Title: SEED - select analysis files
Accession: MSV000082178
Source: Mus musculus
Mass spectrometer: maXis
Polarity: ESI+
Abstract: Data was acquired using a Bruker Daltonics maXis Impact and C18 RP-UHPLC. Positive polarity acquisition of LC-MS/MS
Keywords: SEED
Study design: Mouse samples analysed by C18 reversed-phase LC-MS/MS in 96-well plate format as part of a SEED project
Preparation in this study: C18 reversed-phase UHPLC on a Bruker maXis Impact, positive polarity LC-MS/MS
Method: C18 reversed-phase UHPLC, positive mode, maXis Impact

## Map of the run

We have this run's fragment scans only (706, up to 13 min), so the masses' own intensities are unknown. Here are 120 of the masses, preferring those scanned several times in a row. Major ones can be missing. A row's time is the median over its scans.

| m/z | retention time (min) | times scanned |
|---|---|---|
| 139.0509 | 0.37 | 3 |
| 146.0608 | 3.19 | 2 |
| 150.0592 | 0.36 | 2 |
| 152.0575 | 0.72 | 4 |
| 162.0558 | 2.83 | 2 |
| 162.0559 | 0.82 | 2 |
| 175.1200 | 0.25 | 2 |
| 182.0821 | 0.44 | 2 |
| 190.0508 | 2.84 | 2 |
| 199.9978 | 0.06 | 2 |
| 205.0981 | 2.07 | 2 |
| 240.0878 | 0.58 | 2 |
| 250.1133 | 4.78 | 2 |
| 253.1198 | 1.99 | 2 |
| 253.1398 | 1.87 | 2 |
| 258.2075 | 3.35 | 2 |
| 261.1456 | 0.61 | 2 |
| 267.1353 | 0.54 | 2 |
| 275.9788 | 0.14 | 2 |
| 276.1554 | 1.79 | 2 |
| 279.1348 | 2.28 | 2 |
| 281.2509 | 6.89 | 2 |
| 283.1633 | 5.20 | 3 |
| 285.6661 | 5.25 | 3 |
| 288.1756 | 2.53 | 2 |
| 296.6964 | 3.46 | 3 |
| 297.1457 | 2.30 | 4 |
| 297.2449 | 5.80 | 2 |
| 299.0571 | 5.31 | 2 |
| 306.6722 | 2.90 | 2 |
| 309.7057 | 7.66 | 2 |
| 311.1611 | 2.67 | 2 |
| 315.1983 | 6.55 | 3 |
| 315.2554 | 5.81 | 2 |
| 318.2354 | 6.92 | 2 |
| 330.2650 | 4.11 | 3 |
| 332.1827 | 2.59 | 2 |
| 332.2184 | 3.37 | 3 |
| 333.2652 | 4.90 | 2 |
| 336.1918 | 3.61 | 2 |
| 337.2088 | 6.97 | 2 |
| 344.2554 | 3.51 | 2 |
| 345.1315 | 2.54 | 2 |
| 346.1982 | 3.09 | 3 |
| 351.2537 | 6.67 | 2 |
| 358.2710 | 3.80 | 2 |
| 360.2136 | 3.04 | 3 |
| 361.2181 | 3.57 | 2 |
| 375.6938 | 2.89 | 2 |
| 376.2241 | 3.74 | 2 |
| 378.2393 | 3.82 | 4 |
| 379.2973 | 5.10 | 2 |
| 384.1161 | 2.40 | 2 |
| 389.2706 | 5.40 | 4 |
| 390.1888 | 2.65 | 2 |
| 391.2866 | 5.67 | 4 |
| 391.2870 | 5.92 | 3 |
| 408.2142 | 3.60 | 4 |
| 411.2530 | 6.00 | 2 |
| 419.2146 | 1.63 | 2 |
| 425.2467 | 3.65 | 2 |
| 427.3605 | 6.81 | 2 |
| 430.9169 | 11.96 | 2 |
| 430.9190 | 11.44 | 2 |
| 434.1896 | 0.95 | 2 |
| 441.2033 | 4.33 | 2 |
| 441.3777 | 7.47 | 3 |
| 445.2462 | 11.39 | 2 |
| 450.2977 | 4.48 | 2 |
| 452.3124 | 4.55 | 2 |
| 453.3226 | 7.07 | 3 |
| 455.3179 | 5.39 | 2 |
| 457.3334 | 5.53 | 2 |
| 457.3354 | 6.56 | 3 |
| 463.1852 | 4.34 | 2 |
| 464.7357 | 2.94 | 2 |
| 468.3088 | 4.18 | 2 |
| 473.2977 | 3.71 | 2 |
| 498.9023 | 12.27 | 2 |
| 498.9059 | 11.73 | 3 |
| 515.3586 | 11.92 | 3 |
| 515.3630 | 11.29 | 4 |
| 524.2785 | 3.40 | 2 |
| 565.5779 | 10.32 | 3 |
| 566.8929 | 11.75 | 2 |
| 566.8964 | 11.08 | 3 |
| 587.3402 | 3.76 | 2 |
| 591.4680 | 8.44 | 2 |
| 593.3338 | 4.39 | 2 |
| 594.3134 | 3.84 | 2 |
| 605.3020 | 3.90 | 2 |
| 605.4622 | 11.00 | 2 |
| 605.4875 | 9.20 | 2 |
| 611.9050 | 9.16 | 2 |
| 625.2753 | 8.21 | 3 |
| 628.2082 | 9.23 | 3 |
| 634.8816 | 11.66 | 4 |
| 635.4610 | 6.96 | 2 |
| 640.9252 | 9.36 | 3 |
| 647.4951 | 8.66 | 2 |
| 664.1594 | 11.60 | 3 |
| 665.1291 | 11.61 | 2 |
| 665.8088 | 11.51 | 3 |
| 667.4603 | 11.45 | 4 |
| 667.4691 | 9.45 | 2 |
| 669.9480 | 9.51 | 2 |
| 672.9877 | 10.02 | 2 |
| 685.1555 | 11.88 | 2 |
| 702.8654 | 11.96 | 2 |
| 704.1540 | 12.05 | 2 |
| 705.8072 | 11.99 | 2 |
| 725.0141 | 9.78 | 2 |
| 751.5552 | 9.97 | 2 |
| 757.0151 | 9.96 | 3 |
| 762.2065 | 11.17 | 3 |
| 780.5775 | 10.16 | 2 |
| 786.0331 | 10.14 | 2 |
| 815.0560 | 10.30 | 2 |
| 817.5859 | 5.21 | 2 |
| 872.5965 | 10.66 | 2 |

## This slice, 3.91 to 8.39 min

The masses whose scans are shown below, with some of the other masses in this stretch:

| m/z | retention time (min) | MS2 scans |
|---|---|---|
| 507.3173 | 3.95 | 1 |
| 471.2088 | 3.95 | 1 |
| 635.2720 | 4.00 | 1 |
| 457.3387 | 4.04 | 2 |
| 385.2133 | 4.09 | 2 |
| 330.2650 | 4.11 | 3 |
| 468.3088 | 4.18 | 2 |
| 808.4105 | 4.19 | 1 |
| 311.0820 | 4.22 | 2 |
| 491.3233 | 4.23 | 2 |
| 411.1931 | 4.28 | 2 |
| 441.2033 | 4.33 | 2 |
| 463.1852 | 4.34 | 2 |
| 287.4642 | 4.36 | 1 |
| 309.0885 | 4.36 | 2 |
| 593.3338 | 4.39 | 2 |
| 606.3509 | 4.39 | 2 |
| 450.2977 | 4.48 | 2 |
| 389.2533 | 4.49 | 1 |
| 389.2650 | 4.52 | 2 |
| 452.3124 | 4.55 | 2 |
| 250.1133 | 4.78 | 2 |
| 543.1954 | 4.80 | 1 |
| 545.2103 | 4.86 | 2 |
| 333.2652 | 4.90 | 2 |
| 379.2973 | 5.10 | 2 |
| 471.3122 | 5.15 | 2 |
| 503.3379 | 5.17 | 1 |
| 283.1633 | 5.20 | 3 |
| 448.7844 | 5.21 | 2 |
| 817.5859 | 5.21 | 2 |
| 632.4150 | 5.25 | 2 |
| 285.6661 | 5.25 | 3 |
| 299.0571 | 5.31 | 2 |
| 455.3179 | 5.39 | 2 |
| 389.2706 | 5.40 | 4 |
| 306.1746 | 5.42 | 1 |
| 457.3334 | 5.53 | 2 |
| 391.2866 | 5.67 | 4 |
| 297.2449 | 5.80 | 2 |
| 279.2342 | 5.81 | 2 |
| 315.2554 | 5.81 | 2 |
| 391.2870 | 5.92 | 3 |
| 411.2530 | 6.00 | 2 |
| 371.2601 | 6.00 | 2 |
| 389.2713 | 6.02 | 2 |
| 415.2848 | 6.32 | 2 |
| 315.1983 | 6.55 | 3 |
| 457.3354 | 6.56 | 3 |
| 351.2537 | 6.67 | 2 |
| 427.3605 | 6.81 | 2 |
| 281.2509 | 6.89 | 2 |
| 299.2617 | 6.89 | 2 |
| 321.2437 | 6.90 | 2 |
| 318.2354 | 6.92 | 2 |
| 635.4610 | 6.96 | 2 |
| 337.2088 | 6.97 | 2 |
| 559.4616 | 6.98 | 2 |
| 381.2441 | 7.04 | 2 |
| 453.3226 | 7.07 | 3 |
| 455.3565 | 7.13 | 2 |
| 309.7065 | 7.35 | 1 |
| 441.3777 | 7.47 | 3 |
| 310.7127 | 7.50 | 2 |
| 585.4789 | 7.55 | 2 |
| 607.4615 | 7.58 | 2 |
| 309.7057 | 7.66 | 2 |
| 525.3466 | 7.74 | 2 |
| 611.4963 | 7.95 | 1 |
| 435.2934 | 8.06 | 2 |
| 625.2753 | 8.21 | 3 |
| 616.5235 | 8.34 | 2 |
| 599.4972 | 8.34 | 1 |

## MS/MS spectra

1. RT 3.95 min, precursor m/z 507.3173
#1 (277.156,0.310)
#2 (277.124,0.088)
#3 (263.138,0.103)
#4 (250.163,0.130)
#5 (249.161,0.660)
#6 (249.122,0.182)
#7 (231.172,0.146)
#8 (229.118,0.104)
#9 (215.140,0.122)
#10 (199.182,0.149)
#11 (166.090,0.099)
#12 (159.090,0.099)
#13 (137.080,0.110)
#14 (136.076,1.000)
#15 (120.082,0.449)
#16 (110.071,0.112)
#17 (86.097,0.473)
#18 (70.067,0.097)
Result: Low-mass fragments fit 120.082 C8H10N+, 86.097 C5H12N+.

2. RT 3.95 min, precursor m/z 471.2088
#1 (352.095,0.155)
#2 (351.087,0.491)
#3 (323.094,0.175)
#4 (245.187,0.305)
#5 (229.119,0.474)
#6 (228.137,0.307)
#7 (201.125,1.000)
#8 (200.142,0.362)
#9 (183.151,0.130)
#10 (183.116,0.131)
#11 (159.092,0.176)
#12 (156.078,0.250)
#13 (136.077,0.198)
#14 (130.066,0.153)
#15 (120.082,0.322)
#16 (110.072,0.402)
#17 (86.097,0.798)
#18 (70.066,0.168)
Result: Low-mass fragments fit 159.092 C10H11N2+, 130.066 C9H8N+, 120.082 C8H10N+, 110.072 C5H8N3+, 86.097 C5H12N+, 70.066 C4H8N+.

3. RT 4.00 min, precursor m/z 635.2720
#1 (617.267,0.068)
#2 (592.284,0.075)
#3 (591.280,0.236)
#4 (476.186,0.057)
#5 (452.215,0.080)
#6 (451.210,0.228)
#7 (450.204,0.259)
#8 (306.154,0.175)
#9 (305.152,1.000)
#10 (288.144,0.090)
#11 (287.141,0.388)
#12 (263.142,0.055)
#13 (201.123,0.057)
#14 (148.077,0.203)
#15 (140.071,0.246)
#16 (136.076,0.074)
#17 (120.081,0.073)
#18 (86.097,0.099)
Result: Ion C33H39N4O9+, likely [M+H]+ of C33H38N4O9; structure open. (p = 0.80). Likely class: Tetrapyrroles and derivatives. A better scan would help confirm this.
Peak formulas, by exact mass:
  617.267 C33H37N4O8+ (loss of H2O)
  451.210 C22H31N2O8+
  450.204 C25H28N3O5+
  305.152 C16H21N2O4+
  287.141 C16H19N2O3+
  263.142 C14H19N2O3+
  148.077 C9H10NO+
  140.071 C7H10NO2+
  136.076 C8H10NO+
  120.081 C8H10N+
  86.097 C5H12N+

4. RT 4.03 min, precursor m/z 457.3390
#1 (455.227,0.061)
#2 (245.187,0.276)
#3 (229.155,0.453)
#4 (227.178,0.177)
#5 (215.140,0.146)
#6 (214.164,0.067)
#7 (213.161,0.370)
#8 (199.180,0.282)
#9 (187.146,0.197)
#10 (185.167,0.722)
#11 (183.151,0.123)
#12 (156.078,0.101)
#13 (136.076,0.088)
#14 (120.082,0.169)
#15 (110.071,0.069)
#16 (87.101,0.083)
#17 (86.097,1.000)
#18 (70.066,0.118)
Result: Ion C23H45N4O5+, likely [M+H]+ of C23H44N4O5; structure open. (p = 0.95).
Peak formulas, by exact mass:
  245.187 C12H25N2O3+
  229.155 C11H21N2O3+
  227.178 C12H23N2O2+
  215.140 C10H19N2O3+
  213.161 C11H21N2O2+
  187.146 C9H19N2O2+
  185.167 C10H21N2O+
  183.151 C10H19N2O+
  156.078 C6H10N3O2+
  136.076 C8H10NO+
  120.082 C8H10N+
  86.097 C5H12N+
  70.066 C4H8N+

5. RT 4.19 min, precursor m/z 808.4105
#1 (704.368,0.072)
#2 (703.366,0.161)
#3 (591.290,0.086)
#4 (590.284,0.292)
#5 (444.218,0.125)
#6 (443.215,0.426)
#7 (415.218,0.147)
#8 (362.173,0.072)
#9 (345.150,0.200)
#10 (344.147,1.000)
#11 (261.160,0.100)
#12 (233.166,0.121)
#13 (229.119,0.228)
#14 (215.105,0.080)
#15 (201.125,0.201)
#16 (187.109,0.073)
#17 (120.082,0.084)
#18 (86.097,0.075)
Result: Low-mass fragments fit 120.082 C8H10N+, 86.097 C5H12N+.

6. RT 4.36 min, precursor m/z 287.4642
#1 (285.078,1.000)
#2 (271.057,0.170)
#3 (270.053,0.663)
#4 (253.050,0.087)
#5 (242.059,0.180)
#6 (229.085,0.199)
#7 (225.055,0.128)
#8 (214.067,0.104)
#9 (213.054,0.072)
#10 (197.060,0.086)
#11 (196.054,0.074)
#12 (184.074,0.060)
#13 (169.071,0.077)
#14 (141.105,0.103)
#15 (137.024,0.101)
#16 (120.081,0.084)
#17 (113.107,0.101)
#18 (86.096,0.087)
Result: Not annotated.

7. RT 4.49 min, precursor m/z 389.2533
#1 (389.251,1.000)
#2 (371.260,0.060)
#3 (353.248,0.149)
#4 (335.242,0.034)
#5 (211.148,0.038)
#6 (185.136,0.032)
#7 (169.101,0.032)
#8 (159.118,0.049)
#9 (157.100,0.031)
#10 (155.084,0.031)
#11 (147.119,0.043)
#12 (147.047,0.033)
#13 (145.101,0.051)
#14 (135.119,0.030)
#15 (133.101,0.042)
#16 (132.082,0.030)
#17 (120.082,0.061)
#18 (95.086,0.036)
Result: Low-mass fragments fit 159.118 C12H15+, 145.101 C11H13+, 132.082 C9H10N+, 120.082 C8H10N+, 95.086 C7H11+.

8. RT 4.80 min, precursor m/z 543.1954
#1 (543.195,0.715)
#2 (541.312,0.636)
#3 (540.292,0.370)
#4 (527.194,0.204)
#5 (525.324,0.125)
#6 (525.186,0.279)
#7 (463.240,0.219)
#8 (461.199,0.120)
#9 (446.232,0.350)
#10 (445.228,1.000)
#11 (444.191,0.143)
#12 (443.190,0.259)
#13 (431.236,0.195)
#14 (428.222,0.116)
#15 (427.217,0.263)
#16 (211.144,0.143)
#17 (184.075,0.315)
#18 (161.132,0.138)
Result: Neutral losses: H2O to 525.186, SO3 to 463.240.

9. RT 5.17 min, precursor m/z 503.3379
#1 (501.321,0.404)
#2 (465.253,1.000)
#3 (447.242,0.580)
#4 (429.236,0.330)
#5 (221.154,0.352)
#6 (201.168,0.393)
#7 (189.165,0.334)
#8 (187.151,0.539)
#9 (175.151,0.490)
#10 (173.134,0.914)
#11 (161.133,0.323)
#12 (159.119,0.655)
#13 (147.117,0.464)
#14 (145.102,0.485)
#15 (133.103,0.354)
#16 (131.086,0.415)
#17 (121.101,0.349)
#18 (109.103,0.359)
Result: The ion is C30H47O6+.

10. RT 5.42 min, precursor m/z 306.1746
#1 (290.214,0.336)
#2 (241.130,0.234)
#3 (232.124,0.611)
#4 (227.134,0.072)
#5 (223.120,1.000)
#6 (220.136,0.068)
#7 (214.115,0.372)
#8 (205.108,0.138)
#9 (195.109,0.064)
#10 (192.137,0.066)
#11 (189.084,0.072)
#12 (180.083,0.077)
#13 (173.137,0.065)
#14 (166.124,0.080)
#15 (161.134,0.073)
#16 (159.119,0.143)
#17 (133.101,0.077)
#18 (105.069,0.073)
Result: Low-mass fragments fit 161.134 C12H17+, 159.119 C12H15+.

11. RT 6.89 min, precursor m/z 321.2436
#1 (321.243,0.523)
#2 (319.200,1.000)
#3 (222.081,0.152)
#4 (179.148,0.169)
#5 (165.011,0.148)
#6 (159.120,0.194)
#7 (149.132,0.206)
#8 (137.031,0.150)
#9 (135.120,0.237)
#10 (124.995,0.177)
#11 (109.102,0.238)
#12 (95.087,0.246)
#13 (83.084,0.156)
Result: Tentative composition C20H33O3+. A better scan would help confirm this. Some main peaks are unassigned, so the spectrum may be mixed.

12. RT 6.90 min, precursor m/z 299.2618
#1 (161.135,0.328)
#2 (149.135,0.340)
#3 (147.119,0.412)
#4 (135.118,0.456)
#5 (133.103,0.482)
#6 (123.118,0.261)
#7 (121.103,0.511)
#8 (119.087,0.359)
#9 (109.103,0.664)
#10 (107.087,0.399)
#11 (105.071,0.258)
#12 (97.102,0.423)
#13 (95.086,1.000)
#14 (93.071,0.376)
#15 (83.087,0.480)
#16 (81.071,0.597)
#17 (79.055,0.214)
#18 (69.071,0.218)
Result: A weak lead: FA 18:1;O, C18H34O3, [M+H]+. (p = 0.51).
Peak formulas, by exact mass:
  147.119 C11H15+
  135.118 C10H15+
  123.118 C9H15+
  121.103 C9H13+
  109.103 C8H13+
  107.087 C8H11+
  105.071 C8H9+
  97.102 C7H13+
  95.086 C7H11+
  93.071 C7H9+
  83.087 C6H11+
  81.071 C6H9+
  79.055 C6H7+
  69.071 C5H9+

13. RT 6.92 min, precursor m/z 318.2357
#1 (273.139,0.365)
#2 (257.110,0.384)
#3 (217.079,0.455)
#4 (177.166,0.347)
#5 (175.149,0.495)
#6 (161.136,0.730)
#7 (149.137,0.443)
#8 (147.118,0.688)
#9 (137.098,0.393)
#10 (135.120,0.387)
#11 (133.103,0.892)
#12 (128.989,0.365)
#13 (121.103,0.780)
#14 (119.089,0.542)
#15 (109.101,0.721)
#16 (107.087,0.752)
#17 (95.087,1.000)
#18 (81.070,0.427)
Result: Tentative composition C20H33NP+. Some main peaks are unassigned, so the spectrum may be mixed.

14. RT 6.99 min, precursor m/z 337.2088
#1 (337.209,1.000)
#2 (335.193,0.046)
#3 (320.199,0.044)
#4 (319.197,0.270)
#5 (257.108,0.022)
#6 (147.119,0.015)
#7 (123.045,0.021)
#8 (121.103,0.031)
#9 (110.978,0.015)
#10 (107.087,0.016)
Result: Ranked ion formulas (unconfirmed): C15H34N2O2PS+ 0.12. Neutral losses: H2O to 319.197. Low-mass fragments fit 123.045 C7H7O2+.

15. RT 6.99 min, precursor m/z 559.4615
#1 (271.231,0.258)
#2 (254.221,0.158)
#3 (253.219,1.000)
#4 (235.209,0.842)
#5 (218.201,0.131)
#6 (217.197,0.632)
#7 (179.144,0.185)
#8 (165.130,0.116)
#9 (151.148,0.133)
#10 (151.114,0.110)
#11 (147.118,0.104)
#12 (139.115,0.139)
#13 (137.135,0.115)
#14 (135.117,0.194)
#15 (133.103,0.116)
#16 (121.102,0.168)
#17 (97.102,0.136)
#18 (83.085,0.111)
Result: Tentative composition C32H63O7+. (p = 0.53).
Chance of each structure for C32H62O7 [M+H]+:
  O=C(O)CCCCCCCCC(O)CCCCCCOC(=O)CCCCCCCCC(O)CCCCCCO, p=0.07
  O=C(O)CCCCCCCCC(CCCCCCO)OC(=O)CCCCCCCCC(O)CCCCCCO, p=0.06
  something else, p=0.87
Peak formulas, by exact mass:
  253.219 C16H29O2+
  217.197 C16H25+
  179.144 C12H19O+
  151.148 C11H19+
  151.114 C10H15O+
  147.118 C11H15+
  135.117 C10H15+
  121.102 C9H13+
  97.102 C7H13+
  83.085 C6H11+

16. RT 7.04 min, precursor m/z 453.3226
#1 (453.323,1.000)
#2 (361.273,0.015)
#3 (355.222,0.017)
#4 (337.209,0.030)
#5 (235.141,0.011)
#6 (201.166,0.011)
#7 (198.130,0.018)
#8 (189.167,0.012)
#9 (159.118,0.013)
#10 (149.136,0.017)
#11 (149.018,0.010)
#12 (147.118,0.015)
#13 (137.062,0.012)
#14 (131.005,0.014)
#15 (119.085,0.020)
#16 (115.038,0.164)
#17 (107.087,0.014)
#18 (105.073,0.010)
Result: The ion is C24H46NaO6+. A better scan would help confirm this.

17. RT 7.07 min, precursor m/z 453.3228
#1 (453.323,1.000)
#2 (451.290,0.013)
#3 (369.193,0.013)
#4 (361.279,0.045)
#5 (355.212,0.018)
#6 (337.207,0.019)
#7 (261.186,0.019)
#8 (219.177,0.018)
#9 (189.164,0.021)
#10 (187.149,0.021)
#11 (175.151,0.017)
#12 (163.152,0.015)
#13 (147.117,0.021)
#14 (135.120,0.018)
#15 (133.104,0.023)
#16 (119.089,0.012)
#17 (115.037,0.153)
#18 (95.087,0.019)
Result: Tentative composition C24H46NaO6+. A better scan would help confirm this. (p = 0.81).
Peak formulas, by exact mass:
  453.323 precursor
  355.212 C17H32NaO6+ (loss of C7H14)
  189.164 C14H21+
  187.149 C14H19+
  147.117 C11H15+
  115.037 C3H8NaO3+
  95.087 C7H11+

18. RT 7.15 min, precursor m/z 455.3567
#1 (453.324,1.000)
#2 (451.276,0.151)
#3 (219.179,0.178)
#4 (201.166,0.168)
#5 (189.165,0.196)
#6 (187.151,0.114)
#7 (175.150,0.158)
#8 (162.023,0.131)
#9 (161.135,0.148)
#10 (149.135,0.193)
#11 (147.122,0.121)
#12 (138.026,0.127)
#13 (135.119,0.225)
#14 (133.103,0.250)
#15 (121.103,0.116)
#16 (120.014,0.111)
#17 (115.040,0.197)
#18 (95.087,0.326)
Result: The ion is C30H47O3+. A better scan would help confirm this. Some main peaks are unassigned, so the spectrum may be mixed.

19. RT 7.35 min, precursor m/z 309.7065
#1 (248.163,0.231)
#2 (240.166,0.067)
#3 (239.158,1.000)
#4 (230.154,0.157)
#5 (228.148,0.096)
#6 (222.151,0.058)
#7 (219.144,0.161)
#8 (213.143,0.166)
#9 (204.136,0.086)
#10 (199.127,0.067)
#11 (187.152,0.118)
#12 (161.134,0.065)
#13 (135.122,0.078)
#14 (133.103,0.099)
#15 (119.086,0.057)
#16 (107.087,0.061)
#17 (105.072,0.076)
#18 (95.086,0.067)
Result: Low-mass fragments fit 95.086 C7H11+.

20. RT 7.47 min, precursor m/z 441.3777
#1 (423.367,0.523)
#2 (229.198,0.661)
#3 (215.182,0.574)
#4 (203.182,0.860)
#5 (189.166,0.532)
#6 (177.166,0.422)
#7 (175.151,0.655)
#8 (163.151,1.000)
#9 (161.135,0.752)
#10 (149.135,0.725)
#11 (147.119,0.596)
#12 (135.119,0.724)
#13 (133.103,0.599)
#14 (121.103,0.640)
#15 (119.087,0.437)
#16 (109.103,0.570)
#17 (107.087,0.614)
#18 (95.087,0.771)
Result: Tentative composition C30H49O2+. A better scan would help confirm this. Some main peaks are unassigned, so the spectrum may be mixed.

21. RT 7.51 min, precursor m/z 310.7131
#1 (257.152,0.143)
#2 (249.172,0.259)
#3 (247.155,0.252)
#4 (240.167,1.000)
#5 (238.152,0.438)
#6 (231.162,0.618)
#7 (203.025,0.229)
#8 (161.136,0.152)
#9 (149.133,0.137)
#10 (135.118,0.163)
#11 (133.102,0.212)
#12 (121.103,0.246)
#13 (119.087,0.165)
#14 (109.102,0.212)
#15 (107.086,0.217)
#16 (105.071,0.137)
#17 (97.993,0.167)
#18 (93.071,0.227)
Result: Low-mass fragments fit 109.102 C8H13+, 107.086 C8H11+, 105.071 C8H9+, 93.071 C7H9+.

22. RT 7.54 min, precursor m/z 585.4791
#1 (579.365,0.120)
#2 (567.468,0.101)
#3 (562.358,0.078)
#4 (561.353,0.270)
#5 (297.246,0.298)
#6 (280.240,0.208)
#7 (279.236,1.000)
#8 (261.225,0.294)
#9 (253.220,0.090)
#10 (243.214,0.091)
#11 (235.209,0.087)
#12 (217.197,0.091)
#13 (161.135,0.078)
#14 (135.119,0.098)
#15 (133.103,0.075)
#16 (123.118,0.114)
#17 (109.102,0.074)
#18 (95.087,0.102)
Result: Tentative composition C34H65O7+. A better scan would help confirm this. Some main peaks are unassigned, so the spectrum may be mixed.

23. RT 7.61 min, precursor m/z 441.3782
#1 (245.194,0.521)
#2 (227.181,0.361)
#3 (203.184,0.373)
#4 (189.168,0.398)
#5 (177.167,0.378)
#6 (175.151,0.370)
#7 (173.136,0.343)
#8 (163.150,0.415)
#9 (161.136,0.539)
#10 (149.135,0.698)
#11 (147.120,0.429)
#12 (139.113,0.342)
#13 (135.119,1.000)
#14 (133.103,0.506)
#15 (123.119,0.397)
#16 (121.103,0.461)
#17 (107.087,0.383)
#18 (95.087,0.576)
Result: Low-mass fragments fit 139.113 C9H15O+, 107.087 C8H11+, 95.087 C7H11+.

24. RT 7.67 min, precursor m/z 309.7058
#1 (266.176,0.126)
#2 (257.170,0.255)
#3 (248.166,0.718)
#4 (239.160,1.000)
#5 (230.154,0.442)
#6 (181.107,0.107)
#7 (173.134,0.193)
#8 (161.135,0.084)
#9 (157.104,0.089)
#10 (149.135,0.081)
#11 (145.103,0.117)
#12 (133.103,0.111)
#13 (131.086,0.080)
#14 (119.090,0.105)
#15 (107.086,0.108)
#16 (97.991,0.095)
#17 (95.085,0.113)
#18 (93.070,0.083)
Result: Low-mass fragments fit 107.086 C8H11+, 93.070 C7H9+.

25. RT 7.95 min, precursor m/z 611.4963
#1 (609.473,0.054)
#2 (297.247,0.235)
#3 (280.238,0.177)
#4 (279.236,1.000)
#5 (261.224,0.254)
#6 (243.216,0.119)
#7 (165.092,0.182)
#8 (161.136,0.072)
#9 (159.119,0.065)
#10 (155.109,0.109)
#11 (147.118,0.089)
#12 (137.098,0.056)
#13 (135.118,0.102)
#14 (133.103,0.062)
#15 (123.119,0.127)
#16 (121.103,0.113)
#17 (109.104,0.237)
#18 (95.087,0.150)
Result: Low-mass fragments fit 147.118 C11H15+, 135.118 C10H15+, 133.103 C10H13+, 95.087 C7H11+.

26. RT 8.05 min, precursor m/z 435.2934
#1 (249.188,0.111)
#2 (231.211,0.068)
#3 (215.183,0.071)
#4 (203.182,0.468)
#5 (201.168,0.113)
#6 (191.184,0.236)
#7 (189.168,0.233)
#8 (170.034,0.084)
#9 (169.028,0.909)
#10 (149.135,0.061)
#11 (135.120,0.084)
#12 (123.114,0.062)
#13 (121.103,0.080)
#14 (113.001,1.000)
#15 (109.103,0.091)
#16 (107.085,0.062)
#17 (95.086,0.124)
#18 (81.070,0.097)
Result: Low-mass fragments fit 107.085 C8H11+, 95.086 C7H11+, 81.070 C6H9+.

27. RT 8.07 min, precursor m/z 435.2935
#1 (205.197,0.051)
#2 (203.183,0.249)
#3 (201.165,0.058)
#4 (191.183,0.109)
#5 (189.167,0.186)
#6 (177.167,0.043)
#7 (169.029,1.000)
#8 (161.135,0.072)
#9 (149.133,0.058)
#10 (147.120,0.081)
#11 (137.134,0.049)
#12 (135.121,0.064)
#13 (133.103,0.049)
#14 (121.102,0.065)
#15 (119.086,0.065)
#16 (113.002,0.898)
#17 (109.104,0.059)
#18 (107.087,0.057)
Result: Low-mass fragments fit 149.133 C11H17+, 121.102 C9H13+, 119.086 C9H11+, 107.087 C8H11+.

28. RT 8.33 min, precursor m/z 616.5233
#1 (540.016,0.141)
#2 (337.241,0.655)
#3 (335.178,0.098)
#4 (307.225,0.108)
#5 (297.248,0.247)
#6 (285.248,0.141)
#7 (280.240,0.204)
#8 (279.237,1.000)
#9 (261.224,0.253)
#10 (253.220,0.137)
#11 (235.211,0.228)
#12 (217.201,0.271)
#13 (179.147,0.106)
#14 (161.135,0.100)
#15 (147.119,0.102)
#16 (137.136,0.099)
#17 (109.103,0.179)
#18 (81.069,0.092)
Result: Low-mass fragments fit 109.103 C8H13+.

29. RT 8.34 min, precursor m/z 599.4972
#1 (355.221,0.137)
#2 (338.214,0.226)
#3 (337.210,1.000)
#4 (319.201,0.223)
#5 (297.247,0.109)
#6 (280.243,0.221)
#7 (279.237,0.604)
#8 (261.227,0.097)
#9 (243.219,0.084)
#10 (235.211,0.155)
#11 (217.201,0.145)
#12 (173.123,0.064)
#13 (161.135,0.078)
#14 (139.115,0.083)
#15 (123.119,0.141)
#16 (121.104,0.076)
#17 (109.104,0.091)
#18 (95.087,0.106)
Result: Low-mass fragments fit 95.087 C7H11+.

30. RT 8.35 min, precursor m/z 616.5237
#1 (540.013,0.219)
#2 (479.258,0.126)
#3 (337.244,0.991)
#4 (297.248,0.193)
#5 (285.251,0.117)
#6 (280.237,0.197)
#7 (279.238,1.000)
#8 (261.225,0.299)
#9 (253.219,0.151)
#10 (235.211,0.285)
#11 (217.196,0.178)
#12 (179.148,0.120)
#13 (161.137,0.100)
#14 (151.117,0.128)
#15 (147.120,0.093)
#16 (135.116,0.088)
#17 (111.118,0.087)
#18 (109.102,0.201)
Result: Low-mass fragments fit 111.118 C8H15+, 109.102 C8H13+.

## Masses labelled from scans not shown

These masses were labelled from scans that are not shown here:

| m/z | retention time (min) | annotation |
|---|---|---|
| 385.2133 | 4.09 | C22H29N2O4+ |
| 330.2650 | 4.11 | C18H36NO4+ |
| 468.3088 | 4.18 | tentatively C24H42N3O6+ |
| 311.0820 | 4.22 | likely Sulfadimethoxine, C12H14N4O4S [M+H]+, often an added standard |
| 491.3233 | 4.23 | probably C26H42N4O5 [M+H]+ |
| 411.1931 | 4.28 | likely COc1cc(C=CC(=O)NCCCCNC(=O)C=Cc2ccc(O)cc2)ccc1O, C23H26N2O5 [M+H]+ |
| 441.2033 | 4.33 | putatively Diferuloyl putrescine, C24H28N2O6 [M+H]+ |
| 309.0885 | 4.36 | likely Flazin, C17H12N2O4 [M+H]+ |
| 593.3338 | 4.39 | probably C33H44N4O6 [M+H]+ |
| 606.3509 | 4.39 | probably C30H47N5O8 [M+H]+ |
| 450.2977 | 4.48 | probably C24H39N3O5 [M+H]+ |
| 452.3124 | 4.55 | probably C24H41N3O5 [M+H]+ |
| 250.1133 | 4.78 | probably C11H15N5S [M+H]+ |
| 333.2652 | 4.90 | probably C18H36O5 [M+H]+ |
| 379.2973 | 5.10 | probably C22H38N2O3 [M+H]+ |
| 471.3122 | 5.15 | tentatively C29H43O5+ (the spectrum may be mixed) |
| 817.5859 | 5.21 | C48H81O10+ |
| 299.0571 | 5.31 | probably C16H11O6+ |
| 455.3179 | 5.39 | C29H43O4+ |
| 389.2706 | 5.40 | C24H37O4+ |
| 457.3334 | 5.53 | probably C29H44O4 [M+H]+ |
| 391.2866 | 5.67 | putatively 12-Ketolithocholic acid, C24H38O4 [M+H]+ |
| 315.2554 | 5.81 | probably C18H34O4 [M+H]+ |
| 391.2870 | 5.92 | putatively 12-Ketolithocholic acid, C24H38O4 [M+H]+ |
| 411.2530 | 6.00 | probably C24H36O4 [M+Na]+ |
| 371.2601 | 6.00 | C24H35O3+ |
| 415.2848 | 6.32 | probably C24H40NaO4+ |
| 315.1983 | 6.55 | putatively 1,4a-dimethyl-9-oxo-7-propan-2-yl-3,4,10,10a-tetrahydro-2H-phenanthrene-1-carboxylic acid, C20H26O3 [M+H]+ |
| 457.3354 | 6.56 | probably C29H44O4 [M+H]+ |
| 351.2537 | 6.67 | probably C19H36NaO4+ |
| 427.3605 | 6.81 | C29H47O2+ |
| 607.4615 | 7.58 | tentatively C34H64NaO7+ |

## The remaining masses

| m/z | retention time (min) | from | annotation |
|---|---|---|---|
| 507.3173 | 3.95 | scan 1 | unassigned |
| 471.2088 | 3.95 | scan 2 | unassigned |
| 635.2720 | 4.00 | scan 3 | probably C33H38N4O9 [M+H]+ |
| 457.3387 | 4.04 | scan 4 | probably C23H44N4O5 [M+H]+ |
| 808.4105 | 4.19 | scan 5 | unassigned |
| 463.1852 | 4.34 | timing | probably [M+Na]+ of the molecule that gives 441.2033 (putatively Diferuloyl putrescine) |
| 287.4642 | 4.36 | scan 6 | unassigned |
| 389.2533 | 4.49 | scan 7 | unassigned |
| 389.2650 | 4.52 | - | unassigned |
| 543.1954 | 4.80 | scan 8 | unassigned |
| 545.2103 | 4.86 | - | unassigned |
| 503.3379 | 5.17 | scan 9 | probably C30H47O6+ |
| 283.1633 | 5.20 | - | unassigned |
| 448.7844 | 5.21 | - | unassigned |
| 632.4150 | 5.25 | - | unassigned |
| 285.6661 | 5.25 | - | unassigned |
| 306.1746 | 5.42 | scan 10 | unassigned |
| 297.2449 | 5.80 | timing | probably [M+H-H2O]+ of the molecule that gives 315.2554 (C18H34O4) |
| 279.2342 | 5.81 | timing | probably [M+H-2H2O]+ of the molecule that gives 315.2554 (C18H34O4) |
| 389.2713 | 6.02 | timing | probably [M+H]+ of the molecule that gives 411.2530 (C24H36O4) |
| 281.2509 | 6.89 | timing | probably [M+H-H2O]+ of the molecule that gives 299.2617 (tentatively FA 18:1;O) |
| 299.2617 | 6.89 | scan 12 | tentatively FA 18:1;O, C18H34O3 [M+H]+ |
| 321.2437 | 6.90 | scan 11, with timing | tentatively C20H33O3+ (the spectrum may be mixed), though it may just be [M+Na]+ of the molecule that gives 299.2617 (tentatively FA 18:1;O) |
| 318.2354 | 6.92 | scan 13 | tentatively C20H33NP+ (the spectrum may be mixed) |
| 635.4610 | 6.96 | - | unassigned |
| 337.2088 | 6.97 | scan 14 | unassigned |
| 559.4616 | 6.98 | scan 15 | tentatively C32H63O7+ |
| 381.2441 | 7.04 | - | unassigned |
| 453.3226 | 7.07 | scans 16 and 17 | probably C24H46NaO6+ |
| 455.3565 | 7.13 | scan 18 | probably C30H47O3+ (the spectrum may be mixed) |
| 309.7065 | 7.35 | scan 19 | unassigned |
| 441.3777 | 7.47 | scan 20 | tentatively C30H49O2+ (the spectrum may be mixed) |
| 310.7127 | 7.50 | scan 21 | unassigned |
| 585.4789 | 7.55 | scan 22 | tentatively C34H65O7+ (the spectrum may be mixed) |
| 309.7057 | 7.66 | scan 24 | unassigned |
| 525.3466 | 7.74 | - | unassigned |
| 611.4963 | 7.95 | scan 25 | unassigned |
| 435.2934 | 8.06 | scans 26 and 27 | unassigned |
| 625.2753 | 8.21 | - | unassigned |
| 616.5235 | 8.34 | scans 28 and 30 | unassigned |
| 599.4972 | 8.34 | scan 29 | unassigned |

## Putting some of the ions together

- At 4.33 min, 2 masses probably come from one molecule, putatively Diferuloyl putrescine (C24H28N2O6): 441.2033 [M+H]+ and 463.1852 [M+Na]+.
- At 5.81 min, 3 masses probably come from one molecule, C18H34O4: 315.2554 [M+H]+, 297.2449 [M+H-H2O]+ and 279.2342 [M+H-2H2O]+.
- At 6.00 min, 2 masses probably come from one molecule, C24H36O4: 411.2530 [M+Na]+ and 389.2713 [M+H]+.
- At 6.89 min, 2 masses probably come from one molecule, tentatively FA 18:1;O (C18H34O3): 299.2617 [M+H]+ and 281.2509 [M+H-H2O]+.